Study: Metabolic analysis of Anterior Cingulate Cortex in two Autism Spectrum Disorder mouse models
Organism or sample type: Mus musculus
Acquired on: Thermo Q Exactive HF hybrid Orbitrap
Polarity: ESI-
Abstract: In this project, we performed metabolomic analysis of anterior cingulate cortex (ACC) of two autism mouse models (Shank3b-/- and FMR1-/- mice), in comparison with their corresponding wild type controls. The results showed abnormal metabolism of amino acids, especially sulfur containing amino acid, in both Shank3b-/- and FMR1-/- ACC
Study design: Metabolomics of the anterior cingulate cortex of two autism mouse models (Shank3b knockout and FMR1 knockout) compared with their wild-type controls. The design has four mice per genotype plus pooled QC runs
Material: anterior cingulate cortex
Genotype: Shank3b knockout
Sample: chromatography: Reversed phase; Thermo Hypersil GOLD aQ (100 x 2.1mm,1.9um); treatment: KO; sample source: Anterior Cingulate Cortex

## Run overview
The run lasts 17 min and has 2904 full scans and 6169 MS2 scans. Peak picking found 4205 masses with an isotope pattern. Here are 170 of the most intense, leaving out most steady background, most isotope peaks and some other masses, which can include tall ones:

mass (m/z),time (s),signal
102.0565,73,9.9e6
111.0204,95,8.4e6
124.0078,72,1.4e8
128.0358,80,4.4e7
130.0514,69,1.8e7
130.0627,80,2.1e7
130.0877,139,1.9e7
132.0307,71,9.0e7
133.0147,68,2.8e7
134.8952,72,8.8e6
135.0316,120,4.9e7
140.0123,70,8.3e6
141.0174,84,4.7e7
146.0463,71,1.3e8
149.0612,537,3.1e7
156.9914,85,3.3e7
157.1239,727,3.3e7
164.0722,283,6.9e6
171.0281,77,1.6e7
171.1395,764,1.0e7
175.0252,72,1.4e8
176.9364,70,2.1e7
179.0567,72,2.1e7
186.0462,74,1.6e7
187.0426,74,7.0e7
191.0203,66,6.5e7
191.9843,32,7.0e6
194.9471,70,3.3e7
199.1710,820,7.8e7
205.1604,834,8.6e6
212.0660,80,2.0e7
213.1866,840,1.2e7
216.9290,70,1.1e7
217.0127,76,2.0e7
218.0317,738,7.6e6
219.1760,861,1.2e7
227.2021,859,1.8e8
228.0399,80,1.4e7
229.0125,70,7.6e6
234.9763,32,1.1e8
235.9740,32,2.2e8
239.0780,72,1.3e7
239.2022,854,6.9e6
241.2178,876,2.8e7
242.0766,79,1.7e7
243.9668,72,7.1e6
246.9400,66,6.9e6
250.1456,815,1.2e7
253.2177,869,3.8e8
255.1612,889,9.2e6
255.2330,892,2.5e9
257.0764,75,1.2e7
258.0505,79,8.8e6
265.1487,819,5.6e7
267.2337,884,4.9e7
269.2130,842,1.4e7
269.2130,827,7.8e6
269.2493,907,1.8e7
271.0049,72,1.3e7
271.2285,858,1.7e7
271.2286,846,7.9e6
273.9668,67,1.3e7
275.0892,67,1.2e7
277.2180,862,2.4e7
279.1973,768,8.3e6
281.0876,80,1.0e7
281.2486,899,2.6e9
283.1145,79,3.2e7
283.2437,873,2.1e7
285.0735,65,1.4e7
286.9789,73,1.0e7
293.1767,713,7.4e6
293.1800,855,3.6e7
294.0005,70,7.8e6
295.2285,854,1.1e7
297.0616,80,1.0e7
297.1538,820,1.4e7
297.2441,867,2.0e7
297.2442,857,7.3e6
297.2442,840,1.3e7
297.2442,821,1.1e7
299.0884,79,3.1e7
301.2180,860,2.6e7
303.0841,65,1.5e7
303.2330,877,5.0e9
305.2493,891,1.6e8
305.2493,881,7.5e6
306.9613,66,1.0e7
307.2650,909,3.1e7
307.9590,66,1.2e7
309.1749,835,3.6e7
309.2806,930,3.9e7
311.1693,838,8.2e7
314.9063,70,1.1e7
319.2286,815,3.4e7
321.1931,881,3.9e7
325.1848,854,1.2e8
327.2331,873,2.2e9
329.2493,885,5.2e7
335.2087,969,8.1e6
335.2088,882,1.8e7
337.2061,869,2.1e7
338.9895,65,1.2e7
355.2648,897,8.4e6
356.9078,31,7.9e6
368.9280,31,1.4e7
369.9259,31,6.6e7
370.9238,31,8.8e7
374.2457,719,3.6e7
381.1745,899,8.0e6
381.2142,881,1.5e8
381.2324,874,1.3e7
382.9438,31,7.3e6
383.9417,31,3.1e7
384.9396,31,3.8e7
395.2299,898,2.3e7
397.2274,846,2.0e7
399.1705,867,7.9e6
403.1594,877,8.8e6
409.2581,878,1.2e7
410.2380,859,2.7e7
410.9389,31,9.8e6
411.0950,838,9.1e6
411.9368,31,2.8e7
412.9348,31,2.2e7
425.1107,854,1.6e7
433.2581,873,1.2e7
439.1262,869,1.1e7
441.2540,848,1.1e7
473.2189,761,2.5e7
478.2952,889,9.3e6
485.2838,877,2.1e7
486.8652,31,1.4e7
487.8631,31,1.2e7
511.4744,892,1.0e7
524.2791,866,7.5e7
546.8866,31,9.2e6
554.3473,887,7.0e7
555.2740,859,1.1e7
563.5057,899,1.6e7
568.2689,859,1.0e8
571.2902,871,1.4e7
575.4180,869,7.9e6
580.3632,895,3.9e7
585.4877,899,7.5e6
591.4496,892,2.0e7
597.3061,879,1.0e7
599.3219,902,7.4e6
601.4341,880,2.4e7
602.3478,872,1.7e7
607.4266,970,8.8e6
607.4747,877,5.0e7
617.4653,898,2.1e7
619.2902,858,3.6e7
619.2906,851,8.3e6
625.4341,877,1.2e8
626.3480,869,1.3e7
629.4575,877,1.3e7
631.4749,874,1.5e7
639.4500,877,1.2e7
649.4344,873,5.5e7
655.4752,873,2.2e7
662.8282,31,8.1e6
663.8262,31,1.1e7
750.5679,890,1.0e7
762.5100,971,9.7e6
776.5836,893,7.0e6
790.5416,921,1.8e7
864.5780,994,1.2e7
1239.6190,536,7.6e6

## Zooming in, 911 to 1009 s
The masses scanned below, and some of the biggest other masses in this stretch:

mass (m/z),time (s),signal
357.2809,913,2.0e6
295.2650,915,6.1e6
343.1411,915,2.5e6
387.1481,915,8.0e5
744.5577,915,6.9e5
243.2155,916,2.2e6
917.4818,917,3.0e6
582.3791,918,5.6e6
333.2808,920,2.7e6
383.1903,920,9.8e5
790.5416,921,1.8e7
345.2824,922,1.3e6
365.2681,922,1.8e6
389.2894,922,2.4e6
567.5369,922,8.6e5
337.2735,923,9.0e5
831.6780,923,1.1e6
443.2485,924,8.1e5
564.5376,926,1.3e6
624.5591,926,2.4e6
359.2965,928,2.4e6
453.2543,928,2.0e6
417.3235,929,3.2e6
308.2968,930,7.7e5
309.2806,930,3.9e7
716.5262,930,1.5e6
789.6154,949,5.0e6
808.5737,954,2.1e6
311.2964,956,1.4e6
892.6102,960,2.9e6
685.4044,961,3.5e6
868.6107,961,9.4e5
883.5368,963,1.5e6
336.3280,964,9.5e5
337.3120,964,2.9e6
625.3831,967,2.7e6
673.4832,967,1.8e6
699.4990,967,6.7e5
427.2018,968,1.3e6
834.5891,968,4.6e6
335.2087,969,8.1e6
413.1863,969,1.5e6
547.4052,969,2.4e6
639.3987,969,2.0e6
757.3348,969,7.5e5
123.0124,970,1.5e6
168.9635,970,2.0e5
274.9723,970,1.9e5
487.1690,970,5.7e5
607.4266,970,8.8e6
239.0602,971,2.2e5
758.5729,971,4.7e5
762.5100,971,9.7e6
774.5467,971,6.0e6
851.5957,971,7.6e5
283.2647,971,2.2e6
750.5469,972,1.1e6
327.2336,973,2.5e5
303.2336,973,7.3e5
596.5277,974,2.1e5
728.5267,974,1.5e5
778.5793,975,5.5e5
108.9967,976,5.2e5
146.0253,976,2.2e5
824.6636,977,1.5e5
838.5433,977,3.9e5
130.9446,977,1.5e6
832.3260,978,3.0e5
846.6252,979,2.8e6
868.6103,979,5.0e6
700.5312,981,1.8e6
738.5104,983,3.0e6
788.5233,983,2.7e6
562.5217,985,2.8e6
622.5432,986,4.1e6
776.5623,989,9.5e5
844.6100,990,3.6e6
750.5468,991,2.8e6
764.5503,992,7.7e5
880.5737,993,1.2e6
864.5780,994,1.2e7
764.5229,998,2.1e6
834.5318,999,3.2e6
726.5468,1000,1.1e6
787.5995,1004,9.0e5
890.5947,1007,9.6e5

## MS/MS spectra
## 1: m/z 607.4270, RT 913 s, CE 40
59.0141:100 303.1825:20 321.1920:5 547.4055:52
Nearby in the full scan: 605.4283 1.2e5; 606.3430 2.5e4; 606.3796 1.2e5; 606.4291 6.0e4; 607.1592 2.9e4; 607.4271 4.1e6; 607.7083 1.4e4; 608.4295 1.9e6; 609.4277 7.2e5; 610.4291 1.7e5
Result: Precursor loses C2H4O2 to 547.4055. Formula candidates: C32H63O8S- 0.46. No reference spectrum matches.

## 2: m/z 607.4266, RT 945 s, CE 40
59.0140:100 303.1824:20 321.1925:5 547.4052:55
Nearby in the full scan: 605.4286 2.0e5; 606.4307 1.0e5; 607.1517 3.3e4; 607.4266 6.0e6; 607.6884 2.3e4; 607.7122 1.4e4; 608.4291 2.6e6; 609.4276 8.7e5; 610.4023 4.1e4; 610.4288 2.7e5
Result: Precursor ion composition C32H63O8S-; no structure assigned.
Assigned peaks:
- m/z 59.0140 C2H3O2-
- m/z 303.1824 C15H27O6-
- m/z 321.1925 C15H29O7-
- m/z 547.4052 C30H59O6S- loss of C2H4O2

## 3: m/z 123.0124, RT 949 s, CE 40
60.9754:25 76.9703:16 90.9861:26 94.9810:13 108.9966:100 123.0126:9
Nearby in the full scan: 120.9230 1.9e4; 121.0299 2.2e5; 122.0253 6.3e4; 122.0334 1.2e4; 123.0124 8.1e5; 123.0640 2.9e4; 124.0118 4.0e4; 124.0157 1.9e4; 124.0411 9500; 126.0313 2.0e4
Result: Ion formula probably C3H7O3S-. (p = 0.63).
Assigned peaks:
- m/z 60.9754 CHOS- loss of C2H6O2
- m/z 76.9703 CHO2S- loss of C2H6O
- m/z 90.9861 C2H3O2S- loss of CH4O
- m/z 94.9810 CH3O3S- loss of C2H4
- m/z 108.9966 C2H5O3S- loss of CH2
- m/z 123.0126 C3H7O3S- precursor

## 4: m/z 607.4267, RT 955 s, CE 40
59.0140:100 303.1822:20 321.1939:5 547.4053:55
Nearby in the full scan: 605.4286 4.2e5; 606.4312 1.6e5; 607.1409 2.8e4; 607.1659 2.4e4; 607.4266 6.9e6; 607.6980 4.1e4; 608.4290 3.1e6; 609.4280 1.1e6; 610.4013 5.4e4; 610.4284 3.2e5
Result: Precursor loses C2H4O2 to 547.4053. No formula scored well. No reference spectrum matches.

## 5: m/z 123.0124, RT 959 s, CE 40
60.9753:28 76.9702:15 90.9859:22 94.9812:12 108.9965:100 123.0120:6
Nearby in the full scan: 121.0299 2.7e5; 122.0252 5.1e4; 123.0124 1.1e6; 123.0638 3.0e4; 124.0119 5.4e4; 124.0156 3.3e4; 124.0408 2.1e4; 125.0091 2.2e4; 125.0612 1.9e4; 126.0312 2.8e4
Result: Ion formula probably C3H7O3S-. (p = 0.63).
Assigned peaks:
- m/z 60.9753 CHOS- loss of C2H6O2
- m/z 76.9702 CHO2S- loss of C2H6O
- m/z 90.9859 C2H3O2S- loss of CH4O
- m/z 94.9812 CH3O3S- loss of C2H4
- m/z 108.9965 C2H5O3S- loss of CH2
- m/z 123.0120 C3H7O3S- precursor

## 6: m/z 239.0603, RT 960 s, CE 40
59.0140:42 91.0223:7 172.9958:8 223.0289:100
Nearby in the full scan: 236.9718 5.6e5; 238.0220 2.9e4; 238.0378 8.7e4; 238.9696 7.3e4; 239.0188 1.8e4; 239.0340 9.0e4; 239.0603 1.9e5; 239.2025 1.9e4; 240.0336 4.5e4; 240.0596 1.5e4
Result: Ion formula probably C8H15O6S-. (p = 0.66) The spectrum may be mixed.
Assigned peaks:
- m/z 59.0140 C2H3O2- loss of C6H12O4S
- m/z 91.0223 C3H7OS- loss of C5H8O5
- m/z 223.0289 C7H11O6S- loss of CH4

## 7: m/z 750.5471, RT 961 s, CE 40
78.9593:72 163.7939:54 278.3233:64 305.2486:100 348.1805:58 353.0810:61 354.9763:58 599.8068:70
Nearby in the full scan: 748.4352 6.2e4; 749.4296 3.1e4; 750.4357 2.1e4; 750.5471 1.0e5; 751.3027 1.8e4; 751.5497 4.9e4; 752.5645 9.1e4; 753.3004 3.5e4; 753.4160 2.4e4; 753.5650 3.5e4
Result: Ion C43H77NO7P-, likely [M-H]- of C43H78NO7P; structure open.

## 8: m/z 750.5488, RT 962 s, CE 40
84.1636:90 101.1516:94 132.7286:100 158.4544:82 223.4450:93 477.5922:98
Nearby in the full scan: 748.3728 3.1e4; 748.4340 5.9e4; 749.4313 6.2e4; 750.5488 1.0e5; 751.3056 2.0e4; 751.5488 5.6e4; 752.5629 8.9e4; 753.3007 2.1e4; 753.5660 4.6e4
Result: Ion formula probably C43H77NO7P-. A better scan would help confirm this. Some main peaks are unassigned, so the spectrum may be mixed.

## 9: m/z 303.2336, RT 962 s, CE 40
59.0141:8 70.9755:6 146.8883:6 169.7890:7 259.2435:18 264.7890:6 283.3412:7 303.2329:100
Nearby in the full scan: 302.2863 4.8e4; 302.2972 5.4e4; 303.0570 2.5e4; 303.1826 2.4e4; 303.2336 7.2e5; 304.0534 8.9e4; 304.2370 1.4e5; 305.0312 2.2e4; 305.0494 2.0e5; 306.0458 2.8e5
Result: Ion formula probably C20H31O2-. May be an in-source fragment.

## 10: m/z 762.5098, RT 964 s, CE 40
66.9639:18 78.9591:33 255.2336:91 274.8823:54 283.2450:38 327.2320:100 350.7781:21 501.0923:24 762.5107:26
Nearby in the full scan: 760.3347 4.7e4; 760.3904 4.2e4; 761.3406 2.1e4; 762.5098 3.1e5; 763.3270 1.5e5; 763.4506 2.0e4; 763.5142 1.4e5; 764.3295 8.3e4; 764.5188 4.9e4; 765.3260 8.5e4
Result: Ion C43H73NO8P-, likely [M-H]- of C43H74NO8P; structure open. (p = 0.96). Likely class: Glycerophospholipids.
Assigned peaks:
- m/z 78.9591 O3P-
- m/z 255.2336 C16H31O2-
- m/z 283.2450 C21H31-
- m/z 327.2320 C15H36O5P-
- m/z 762.5107 C43H73NO8P- precursor

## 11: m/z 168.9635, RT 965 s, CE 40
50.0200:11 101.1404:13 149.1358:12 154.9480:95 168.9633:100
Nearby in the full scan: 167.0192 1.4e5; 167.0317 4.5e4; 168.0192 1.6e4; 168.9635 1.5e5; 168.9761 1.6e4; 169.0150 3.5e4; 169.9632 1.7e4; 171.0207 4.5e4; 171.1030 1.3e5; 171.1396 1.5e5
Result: Likely inorganic or metal-containing ion. A better scan would help confirm this. (p = 0.78)

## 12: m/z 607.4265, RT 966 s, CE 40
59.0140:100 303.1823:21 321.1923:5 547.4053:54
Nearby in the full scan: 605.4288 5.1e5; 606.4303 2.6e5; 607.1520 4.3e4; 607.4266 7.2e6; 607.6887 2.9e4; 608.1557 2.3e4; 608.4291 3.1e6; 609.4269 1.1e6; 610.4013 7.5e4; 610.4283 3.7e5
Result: Precursor loses C2H4O2 to 547.4053. Formula candidates: C32H63O8S- 0.63. If C32H63O8S-: assigned product ions: 547.4053 C30H59O6S-, 321.1923 C15H29O7-, 303.1823 C15H27O6-, 59.0140 C2H3O2-. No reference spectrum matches.

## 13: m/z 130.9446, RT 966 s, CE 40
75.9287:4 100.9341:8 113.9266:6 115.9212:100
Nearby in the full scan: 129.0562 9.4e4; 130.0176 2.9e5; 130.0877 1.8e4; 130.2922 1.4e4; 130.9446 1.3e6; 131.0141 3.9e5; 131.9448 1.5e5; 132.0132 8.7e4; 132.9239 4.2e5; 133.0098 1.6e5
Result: Likely inorganic or metal-containing ion. (p = 0.80)

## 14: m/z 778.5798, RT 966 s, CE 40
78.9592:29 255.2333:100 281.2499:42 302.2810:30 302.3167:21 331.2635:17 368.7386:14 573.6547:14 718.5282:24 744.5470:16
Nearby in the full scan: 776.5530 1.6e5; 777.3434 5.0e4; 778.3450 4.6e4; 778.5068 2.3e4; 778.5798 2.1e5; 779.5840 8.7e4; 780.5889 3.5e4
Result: Ion C45H81NO7P-, likely [M-H]- of C45H82NO7P; structure open. (p = 0.87). Likely class: Glycerophospholipids. A better scan would help confirm this.
Assigned peaks:
- m/z 78.9592 O3P-
- m/z 255.2333 C16H31O2-
- m/z 281.2499 C18H33O2-
- m/z 744.5470 C45H77O6P-•

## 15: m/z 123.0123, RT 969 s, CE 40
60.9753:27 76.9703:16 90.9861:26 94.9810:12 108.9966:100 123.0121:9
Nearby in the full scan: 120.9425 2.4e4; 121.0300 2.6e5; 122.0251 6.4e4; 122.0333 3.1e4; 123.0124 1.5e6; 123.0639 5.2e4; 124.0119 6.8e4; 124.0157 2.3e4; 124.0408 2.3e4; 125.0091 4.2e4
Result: Ion formula probably C3H7O3S-. (p = 0.63).
Assigned peaks:
- m/z 60.9753 CHOS- loss of C2H6O2
- m/z 76.9703 CHO2S- loss of C2H6O
- m/z 90.9861 C2H3O2S- loss of CH4O
- m/z 94.9810 CH3O3S- loss of C2H4
- m/z 108.9966 C2H5O3S- loss of CH2
- m/z 123.0121 C3H7O3S- precursor

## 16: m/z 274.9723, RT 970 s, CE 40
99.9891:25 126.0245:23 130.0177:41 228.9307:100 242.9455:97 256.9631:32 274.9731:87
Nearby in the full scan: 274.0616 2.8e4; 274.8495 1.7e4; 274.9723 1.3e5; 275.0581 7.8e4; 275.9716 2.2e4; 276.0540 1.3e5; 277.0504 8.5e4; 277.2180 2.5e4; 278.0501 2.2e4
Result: Likely inorganic or metal-containing ion. (p = 0.80)

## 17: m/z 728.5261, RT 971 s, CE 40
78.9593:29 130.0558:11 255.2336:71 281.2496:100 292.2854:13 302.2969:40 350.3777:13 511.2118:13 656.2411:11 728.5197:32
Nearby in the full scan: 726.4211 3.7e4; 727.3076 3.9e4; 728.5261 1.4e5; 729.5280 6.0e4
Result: Ion formula probably C40H75NO8P-. (p = 0.72).
Ranked candidates for C40H76NO8P [M-H]-:
- PE-NMe(18:2(9Z,12Z)/16:0), CCCCCC=CCC=CCCCCCCCC(=O)OCC(COP(=O)(O)OCCNC)OC(=O)CCCCCCCCCCCCCCC 0.11
- PE-NMe(16:0/18:2(9Z,12Z)), CCCCCC=CCC=CCCCCCCCC(=O)OC(COC(=O)CCCCCCCCCCCCCCC)COP(=O)(O)OCCNC 0.09
- other 0.80
Assigned peaks:
- m/z 78.9593 O3P-
- m/z 255.2336 C16H31O2-
- m/z 281.2496 C18H33O2-
- m/z 728.5197 C40H75NO8P- precursor

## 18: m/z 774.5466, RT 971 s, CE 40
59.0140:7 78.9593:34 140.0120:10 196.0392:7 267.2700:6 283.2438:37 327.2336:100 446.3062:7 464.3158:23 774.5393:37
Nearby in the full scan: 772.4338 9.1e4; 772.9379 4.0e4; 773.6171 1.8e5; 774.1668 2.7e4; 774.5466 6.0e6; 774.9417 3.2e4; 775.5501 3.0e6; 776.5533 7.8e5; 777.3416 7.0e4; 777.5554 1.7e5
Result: Tentatively the lipid PE O-40:7 (C45H78NO7P, [M-H]-). (p = 0.58).
Assigned peaks:
- m/z 59.0140 C2H3O2-
- m/z 78.9593 O3P-
- m/z 140.0120 C2H7NO4P-
- m/z 196.0392 C5H11NO5P-
- m/z 267.2700 C18H35O-
- m/z 283.2438 C21H31-
- m/z 327.2336 C22H31O2-
- m/z 446.3062 C23H45NO5P-
- m/z 464.3158 C23H47NO6P-
- m/z 774.5393 C45H77NO7P- precursor

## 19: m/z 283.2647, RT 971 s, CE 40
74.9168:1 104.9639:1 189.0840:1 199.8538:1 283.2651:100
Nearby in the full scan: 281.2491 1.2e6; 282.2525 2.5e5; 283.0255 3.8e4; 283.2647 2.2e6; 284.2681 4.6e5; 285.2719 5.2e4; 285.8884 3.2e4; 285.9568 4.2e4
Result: Ion formula probably C18H35O2-. May be an in-source fragment.

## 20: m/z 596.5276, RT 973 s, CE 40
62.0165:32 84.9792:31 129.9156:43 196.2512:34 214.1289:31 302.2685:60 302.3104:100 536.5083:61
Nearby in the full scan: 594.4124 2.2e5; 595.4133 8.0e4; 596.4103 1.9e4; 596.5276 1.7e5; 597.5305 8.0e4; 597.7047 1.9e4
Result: Ion formula probably C36H70NO5-. Some main peaks are unassigned, so the spectrum may be mixed.

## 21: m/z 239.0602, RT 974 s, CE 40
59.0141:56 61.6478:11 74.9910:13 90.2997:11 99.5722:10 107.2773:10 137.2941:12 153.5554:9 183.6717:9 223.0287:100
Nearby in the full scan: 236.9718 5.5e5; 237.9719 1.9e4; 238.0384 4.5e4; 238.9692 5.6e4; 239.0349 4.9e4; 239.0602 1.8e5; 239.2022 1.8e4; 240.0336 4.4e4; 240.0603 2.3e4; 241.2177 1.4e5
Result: Ion formula probably C8H15O6S-. (p = 0.66).
Assigned peaks:
- m/z 59.0141 C2H3O2- loss of C6H12O4S
- m/z 74.9910 C2H3OS- loss of C6H12O5
- m/z 223.0287 C7H11O6S- loss of CH4

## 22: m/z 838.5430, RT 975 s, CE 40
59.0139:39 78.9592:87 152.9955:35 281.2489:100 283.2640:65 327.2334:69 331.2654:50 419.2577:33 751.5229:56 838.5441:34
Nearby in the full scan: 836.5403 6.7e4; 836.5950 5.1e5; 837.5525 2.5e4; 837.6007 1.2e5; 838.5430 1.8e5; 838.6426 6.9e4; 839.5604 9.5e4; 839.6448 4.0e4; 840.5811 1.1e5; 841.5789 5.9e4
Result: [M-H]- of PE 44:10, C49H78NO8P. A better scan would help confirm this. (p = 0.93).
Assigned peaks:
- m/z 59.0139 C2H3O2-
- m/z 78.9592 O3P-
- m/z 152.9955 C3H6O5P-
- m/z 281.2489 C18H33O2-
- m/z 327.2334 C22H31O2-
- m/z 331.2654 C22H35O2-
- m/z 419.2577 C21H40O6P-
- m/z 751.5229 C49H69NO5-•
- m/z 838.5441 C49H77NO8P- precursor

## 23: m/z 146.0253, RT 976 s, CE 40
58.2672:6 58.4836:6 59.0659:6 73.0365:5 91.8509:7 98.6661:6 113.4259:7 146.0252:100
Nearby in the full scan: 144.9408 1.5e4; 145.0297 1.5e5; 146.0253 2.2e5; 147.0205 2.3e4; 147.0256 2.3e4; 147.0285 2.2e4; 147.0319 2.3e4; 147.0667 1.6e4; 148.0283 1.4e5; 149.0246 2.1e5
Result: Ion formula probably C8H4NO2-. A better scan would help confirm this.

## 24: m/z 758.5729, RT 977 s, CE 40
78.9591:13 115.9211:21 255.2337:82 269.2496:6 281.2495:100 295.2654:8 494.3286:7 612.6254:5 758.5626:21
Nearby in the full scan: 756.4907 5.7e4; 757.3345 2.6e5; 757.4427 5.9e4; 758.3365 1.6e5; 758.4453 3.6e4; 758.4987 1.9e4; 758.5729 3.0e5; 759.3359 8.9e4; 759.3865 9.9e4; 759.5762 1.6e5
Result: Ion C42H81NO8P-, likely [M-H]- of C42H82NO8P; structure open. (p = 0.96). Likely class: Glycerophospholipids.
Assigned peaks:
- m/z 78.9591 O3P-
- m/z 255.2337 C16H31O2-
- m/z 269.2496 C17H33O2-
- m/z 281.2495 C18H33O2-
- m/z 295.2654 C19H35O2-
- m/z 494.3286 C24H49NO7P-

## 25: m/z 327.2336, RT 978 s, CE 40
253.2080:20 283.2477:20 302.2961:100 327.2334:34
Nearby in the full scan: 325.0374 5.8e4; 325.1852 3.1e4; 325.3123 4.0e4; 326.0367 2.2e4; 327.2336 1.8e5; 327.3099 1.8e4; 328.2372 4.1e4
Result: Ion formula probably C22H31O2-. A better scan would help confirm this. Some main peaks are unassigned, so the spectrum may be mixed.

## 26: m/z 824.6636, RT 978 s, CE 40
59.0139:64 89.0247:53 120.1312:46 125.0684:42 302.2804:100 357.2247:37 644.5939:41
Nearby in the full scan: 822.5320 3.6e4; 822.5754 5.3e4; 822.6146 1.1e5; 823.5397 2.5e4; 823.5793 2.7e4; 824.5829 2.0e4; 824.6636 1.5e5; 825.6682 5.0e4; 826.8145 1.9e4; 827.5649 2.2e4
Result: Ion formula probably C48H90NO9-. (p = 0.56).
Assigned peaks:
- m/z 59.0139 C2H3O2-
- m/z 89.0247 C3H5O3-
- m/z 357.2247 C26H29O-
- m/z 644.5939 C46H76O-•

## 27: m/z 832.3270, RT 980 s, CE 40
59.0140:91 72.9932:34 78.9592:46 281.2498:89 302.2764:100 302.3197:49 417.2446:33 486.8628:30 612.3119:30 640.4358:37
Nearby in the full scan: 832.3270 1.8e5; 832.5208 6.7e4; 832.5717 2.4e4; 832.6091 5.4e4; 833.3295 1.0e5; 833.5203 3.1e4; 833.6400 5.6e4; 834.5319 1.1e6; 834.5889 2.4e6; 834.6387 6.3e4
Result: No formula scored well. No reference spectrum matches.

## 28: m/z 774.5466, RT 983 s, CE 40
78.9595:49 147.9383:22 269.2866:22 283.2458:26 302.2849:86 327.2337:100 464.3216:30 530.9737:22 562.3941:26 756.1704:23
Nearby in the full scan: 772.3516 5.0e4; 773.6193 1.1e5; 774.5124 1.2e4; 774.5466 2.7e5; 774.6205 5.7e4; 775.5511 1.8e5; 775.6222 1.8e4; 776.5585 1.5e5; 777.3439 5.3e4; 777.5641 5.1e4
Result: Ion C45H77NO7P-, likely [M-H]- of C45H78NO7P; structure open.

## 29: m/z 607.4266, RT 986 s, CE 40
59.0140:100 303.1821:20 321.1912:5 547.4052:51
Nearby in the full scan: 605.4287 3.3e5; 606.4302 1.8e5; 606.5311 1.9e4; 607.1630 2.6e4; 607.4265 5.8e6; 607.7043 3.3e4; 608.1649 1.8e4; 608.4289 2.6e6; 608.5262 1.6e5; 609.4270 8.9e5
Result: Precursor loses C2H4O2 to 547.4052. No formula scored well. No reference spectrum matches.

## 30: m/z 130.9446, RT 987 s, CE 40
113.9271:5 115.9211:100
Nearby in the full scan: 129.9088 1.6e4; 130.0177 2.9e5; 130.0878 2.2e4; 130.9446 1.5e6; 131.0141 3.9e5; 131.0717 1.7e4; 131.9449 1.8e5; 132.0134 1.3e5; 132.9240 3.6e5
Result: Likely inorganic or metal-containing ion. (p = 0.65)

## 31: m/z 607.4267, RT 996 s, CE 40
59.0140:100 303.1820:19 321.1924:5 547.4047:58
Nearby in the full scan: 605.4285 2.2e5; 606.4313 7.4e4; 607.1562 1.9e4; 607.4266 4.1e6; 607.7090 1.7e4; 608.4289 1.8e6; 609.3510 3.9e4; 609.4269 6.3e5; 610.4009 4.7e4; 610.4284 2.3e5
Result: Precursor loses C2H4O2 to 547.4047. Formula candidates: C32H63O8S- 0.69. If C32H63O8S-: assigned ions: 547.4047 C30H59O6S-, 321.1924 C15H29O7-, 303.1820 C15H27O6-, 59.0140 C2H3O2-. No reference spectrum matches.

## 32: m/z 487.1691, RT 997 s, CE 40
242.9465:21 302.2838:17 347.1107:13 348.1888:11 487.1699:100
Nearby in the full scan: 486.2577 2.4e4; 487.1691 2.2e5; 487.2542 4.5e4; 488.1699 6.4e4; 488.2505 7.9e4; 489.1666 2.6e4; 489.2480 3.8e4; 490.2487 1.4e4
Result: Ion formula probably C28H24FN2O5-.

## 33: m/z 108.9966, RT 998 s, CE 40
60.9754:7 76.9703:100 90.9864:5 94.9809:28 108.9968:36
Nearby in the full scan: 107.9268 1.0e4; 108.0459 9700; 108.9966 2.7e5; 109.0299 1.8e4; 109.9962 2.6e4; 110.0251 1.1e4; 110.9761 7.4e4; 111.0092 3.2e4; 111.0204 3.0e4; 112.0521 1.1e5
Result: This mass peaks at the same time as that of scan 3, which has this ion among its fragments, so it may be a piece broken off in the ion source. From this scan alone: Ion C2H5O3S-, likely [M-H]- of C2H6O3S; structure open. A better scan would help confirm this. (p = 0.81).
Ranked candidates for C2H6O3S [M-H]-:
- C=S(=O)(O)OC 0.18
- Methyl methanesulfonate, COS(C)(=O)=O 0.04
- other 0.78
Assigned peaks:
- m/z 60.9754 CHOS- loss of CH4O2
- m/z 76.9703 CHO2S- loss of CH4O
- m/z 90.9864 C2H3O2S- loss of H2O
- m/z 94.9809 CH3O3S- loss of CH2
- m/z 108.9968 C2H5O3S- precursor

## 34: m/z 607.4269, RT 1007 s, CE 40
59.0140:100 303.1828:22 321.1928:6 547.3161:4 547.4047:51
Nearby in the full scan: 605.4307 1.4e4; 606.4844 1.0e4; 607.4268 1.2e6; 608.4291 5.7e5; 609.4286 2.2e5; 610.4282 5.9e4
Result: Precursor loses C2H4O2 to 547.4047. Formula candidates: C32H63O8S- 0.88. If C32H63O8S-: fragments: 547.4047 C30H59O6S-, 321.1928 C15H29O7-, 303.1828 C15H27O6-, 59.0140 C2H3O2-. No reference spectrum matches.

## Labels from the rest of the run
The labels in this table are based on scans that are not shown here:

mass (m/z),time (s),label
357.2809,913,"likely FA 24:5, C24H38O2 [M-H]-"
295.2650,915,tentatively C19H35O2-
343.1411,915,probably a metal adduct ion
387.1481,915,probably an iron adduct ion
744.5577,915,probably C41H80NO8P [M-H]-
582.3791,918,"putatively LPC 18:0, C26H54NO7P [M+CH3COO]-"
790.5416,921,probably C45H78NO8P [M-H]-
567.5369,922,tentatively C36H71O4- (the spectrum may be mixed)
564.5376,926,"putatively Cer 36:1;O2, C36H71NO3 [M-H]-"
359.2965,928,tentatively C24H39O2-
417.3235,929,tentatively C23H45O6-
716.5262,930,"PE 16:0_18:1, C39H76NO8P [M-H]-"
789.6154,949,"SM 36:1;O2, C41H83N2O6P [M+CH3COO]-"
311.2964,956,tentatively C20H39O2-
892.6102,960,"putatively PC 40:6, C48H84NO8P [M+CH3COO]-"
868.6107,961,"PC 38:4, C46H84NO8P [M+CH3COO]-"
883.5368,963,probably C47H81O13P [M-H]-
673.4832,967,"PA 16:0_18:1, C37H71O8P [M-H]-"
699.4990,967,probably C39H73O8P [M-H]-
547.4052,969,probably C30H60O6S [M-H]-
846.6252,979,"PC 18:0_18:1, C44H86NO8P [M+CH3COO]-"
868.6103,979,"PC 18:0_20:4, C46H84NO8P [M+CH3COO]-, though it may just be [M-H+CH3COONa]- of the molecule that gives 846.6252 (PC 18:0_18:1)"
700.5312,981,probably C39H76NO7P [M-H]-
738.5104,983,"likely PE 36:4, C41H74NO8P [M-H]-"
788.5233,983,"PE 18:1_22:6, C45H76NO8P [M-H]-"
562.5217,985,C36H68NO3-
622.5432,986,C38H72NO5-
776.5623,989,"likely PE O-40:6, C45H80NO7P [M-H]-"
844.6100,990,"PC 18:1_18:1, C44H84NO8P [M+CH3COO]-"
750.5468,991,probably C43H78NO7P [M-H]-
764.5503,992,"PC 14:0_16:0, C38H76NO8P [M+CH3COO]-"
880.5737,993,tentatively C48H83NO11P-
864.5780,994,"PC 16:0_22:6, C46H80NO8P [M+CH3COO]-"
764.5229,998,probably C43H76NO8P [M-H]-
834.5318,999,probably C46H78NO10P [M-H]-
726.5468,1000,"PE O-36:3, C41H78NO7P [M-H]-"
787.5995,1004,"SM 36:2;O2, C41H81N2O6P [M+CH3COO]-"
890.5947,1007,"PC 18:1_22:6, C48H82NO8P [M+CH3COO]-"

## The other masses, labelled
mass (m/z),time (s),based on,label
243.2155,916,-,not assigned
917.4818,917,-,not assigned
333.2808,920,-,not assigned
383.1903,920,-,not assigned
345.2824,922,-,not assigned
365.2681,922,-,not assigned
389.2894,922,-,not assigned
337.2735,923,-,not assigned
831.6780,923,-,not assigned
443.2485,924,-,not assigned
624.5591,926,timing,probably [M+CH3COO]- of the molecule that gives 564.5376 (putatively Cer 36:1;O2)
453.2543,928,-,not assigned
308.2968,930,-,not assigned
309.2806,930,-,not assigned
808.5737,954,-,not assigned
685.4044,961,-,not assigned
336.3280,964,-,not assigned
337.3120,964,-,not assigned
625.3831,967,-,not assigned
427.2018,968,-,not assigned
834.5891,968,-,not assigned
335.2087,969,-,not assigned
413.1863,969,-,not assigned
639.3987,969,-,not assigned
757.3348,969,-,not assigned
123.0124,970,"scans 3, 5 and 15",tentatively C3H7O3S-
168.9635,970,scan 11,probably an inorganic or metal-containing ion
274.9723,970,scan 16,probably an inorganic or metal-containing ion
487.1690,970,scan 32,tentatively C28H24FN2O5-
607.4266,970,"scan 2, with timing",probably [M+CH3COO]- of the molecule that gives 547.4052 (C30H60O6S)
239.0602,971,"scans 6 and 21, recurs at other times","tentatively C8H15O6S- (the spectrum may be mixed) (perhaps background, or a peak's tail)"
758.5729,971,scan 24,probably C42H82NO8P [M-H]-
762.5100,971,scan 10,probably C43H74NO8P [M-H]-
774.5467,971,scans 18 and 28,"tentatively PE O-40:7, C45H78NO7P [M-H]-"
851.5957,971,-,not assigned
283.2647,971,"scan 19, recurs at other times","tentatively C18H35O2- (perhaps background, or a peak's tail)"
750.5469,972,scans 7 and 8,probably C43H78NO7P [M-H]-
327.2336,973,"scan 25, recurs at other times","tentatively C22H31O2- (the spectrum may be mixed) (perhaps background, or a peak's tail)"
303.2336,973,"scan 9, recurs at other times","tentatively C20H31O2- (perhaps background, or a peak's tail)"
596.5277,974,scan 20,tentatively C36H70NO5- (the spectrum may be mixed)
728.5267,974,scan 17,tentatively C40H75NO8P-
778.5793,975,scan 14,probably C45H82NO7P [M-H]-
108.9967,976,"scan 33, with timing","C2H5O3S-, probably an in-source fragment of the molecule that gives 123.0124 (tentatively C3H7O3S-)"
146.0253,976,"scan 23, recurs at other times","tentatively C8H4NO2- (perhaps background, or a peak's tail)"
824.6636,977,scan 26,tentatively C48H90NO9-
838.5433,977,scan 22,"likely PE 44:10, C49H78NO8P [M-H]-"
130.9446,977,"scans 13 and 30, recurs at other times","probably an inorganic or metal-containing ion (perhaps background, or a peak's tail)"
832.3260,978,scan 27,not assigned

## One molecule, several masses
- At 926 s, 2 masses probably come from one molecule, putatively Cer 36:1;O2 (C36H71NO3): 564.5376 [M-H]- and 624.5591 [M+CH3COO]-.
- At 969 s, 2 masses probably come from one molecule, C30H60O6S: 547.4052 [M-H]- and 607.4266 [M+CH3COO]-.